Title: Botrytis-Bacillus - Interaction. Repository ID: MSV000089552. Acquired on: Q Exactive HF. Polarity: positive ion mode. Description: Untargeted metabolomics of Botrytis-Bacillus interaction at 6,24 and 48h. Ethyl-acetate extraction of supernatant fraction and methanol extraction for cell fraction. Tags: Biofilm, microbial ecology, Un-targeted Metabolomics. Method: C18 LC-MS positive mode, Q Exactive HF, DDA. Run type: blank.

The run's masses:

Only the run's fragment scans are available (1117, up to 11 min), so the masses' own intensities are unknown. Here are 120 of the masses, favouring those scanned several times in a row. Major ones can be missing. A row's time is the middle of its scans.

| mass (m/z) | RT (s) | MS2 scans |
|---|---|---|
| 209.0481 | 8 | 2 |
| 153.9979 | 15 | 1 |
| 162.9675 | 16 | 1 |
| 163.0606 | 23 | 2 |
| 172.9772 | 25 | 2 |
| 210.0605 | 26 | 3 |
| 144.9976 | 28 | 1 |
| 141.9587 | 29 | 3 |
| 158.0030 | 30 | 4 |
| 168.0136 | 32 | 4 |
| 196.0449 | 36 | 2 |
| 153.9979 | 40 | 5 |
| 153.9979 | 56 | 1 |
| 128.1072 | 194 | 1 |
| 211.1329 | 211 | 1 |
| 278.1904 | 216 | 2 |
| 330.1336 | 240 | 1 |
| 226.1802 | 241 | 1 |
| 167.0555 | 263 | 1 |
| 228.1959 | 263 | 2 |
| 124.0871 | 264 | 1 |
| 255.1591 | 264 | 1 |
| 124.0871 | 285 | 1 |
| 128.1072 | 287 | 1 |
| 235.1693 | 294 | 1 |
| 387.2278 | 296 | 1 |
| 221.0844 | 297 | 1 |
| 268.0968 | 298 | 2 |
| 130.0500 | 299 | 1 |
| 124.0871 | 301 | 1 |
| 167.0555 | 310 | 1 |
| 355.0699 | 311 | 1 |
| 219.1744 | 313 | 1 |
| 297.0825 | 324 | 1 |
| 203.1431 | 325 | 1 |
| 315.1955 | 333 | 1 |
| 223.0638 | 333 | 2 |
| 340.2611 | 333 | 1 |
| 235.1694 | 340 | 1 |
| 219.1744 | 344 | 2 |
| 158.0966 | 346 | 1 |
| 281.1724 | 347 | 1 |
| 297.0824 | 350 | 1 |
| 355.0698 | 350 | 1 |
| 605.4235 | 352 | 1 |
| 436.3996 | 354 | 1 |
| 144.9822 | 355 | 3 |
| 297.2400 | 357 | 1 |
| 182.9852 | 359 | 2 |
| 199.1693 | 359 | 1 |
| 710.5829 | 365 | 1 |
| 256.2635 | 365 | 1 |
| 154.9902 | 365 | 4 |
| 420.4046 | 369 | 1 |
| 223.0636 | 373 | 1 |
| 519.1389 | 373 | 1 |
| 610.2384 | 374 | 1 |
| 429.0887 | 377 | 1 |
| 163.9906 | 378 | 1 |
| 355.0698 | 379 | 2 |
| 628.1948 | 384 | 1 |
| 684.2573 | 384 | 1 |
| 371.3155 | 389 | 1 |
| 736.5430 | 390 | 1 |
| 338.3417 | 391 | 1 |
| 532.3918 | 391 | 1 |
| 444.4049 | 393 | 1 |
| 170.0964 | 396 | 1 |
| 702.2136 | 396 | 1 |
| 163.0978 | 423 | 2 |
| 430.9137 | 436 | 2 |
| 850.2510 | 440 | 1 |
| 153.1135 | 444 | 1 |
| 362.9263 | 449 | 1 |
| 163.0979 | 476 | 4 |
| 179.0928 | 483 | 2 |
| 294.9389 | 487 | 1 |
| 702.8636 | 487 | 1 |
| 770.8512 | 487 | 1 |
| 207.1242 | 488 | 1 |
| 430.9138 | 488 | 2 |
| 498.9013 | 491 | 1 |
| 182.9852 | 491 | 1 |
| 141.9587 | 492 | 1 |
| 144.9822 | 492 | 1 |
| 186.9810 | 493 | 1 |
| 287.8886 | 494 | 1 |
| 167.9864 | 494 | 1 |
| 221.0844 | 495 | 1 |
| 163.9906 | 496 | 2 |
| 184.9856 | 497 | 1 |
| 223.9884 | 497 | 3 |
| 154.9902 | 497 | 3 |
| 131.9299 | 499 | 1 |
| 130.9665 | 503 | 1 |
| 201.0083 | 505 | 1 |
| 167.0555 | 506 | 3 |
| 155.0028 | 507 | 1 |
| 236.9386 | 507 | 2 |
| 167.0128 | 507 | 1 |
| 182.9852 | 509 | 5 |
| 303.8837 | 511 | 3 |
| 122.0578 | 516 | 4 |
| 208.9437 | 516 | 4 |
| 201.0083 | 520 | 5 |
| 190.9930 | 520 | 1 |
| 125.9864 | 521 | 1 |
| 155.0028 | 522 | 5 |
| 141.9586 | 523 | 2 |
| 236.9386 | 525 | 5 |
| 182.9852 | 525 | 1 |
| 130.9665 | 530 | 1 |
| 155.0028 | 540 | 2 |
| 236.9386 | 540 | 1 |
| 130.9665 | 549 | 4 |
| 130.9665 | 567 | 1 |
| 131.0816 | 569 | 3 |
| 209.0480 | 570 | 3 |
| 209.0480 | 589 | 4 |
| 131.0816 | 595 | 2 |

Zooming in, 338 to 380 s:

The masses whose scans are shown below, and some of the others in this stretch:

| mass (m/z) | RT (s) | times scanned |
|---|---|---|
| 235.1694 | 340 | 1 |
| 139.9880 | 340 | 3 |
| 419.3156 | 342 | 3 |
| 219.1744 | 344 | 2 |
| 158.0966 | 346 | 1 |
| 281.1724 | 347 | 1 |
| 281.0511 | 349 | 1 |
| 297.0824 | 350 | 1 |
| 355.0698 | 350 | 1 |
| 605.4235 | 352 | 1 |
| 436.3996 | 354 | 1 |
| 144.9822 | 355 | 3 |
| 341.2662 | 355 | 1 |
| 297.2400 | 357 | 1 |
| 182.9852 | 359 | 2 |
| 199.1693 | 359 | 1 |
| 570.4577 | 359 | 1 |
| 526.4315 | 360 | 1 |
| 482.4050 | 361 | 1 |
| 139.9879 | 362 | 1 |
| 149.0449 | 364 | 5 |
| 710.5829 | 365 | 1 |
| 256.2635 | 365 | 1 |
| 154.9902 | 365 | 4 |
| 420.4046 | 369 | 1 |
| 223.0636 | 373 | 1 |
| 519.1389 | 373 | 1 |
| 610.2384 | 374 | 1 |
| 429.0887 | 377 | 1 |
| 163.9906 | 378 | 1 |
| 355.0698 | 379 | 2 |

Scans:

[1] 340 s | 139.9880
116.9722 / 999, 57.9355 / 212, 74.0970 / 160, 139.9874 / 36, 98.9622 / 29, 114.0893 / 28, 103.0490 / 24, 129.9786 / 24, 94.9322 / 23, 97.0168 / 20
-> Likely inorganic or metal-containing ion. This scan alone may not settle the call. Confidence 0.78.

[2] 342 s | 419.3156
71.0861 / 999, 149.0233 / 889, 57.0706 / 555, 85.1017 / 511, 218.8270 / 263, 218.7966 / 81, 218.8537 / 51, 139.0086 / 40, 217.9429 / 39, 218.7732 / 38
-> C26H43O4+; most likely C26H42O4 as [M+H]+. No structure assigned. Confidence 0.96. Likely class: Benzene and substituted derivatives.
Peak formulas, by exact mass:
149.0233 C8H5O3+
85.1017 C6H13+
71.0861 C5H11+
57.0706 C4H9+

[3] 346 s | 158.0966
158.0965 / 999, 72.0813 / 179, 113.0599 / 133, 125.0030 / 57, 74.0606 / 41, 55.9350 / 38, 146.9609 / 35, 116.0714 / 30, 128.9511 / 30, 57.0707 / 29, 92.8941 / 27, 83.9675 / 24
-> Ion formula probably C11H12N+. May be an in-source fragment.

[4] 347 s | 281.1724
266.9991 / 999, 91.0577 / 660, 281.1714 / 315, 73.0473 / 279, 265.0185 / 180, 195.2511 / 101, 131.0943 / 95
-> Likely siloxane background ion. Confidence 0.95.

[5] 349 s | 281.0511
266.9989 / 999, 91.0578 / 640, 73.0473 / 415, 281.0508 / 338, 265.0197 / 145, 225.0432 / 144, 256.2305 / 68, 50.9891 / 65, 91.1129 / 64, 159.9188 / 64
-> Likely siloxane background ion. Confidence 0.95.

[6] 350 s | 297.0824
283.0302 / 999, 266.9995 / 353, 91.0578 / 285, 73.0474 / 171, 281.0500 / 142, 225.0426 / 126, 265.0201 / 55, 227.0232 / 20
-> Probably not a sample metabolite as such: iron adduct ion, FeC10H25O4S+. Confidence 0.68.

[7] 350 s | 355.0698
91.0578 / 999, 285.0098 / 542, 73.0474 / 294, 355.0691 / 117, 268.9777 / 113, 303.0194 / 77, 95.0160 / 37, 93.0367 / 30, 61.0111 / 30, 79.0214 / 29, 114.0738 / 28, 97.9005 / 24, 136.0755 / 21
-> Likely siloxane background ion. Confidence 0.95.

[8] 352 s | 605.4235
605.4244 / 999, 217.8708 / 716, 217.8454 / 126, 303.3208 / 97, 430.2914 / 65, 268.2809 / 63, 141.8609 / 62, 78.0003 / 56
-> Ion formula C30H62NaO10+; adduct and structure open. This ion alone may not settle the call.

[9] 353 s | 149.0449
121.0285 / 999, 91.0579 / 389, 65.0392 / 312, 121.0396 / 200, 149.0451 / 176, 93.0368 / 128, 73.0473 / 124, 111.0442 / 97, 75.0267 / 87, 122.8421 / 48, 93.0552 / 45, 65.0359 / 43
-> No confident formula. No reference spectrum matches.

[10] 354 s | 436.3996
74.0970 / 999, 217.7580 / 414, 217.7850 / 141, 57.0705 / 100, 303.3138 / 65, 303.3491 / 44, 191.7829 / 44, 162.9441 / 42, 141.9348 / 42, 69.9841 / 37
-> No confident formula. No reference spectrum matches.

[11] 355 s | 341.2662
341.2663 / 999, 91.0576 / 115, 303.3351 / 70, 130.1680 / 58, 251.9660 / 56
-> Ion formula C18H38NaO4+; adduct and structure open. This ion alone may not settle the call.

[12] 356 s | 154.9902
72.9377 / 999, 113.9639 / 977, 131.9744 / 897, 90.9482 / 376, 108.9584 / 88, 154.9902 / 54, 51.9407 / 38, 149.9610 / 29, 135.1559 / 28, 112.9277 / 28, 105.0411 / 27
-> Likely inorganic or metal-containing ion. Confidence 0.80.

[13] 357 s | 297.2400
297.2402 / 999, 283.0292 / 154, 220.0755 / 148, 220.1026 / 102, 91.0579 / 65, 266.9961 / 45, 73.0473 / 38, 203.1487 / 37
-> Likely siloxane background ion. This scan alone may not settle the call. Confidence 0.93.

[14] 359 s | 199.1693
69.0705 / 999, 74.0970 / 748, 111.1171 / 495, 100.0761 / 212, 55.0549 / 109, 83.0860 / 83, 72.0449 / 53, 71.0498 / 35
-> C12H23O2+; most likely C12H22O2 as [M+H]+. No structure assigned. Confidence 0.87.
Peak formulas, by exact mass:
111.1171 C8H15+
83.0860 C6H11+
69.0705 C5H9+
55.0549 C4H7+

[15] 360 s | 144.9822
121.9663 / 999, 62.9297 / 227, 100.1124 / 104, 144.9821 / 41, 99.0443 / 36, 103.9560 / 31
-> Likely inorganic or metal-containing ion. Confidence 0.80.

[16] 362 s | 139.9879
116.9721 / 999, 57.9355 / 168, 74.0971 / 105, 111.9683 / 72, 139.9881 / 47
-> Likely inorganic or metal-containing ion. Confidence 0.80.

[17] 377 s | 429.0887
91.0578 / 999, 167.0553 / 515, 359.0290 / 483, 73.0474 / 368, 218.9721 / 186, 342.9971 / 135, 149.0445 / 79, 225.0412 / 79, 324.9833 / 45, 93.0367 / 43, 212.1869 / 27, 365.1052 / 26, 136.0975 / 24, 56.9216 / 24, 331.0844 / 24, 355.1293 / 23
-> Likely siloxane background ion. Confidence 0.95.

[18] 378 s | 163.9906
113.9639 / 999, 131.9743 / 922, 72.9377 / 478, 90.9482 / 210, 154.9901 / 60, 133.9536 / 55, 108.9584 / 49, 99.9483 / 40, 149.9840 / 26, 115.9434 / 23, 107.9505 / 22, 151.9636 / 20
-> Likely inorganic or metal-containing ion. Confidence 0.80.

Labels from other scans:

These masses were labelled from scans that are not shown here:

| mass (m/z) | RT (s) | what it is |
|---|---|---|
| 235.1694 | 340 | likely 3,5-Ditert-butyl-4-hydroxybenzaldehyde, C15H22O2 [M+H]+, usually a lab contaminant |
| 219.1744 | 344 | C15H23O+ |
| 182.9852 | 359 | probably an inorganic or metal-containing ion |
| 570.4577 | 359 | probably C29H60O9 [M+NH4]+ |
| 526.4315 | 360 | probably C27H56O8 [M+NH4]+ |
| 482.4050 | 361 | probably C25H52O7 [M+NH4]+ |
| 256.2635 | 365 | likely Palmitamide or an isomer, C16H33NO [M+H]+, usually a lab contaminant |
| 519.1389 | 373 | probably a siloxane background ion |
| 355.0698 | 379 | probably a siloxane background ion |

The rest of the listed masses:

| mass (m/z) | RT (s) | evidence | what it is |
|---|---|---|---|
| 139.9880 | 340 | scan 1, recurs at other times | probably an inorganic or metal-containing ion (perhaps background, or a peak's tail) |
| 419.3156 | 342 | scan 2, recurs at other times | probably C26H42O4 [M+H]+ (perhaps background, or a peak's tail) |
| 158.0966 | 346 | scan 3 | tentatively C11H12N+ |
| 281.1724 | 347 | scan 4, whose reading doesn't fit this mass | not assigned |
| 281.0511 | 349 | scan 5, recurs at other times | probably a siloxane background ion (perhaps background, or a peak's tail) |
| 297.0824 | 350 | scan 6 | probably an iron adduct ion |
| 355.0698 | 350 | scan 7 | probably a siloxane background ion |
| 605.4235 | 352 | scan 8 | probably C30H62NaO10+ |
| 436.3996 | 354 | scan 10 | not assigned |
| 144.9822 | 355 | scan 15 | probably an inorganic or metal-containing ion |
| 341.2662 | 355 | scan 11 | probably C18H38NaO4+ |
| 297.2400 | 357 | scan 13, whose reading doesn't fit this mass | not assigned |
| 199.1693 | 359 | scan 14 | probably C12H22O2 [M+H]+ |
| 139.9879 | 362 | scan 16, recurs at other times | probably an inorganic or metal-containing ion (perhaps background, or a peak's tail) |
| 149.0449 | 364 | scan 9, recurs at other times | not assigned (perhaps background, or a peak's tail) |
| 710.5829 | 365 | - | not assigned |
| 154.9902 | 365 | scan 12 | probably an inorganic or metal-containing ion |
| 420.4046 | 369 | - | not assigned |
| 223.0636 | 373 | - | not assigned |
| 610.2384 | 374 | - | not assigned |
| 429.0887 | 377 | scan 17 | probably a siloxane background ion |
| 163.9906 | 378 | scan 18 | probably an inorganic or metal-containing ion |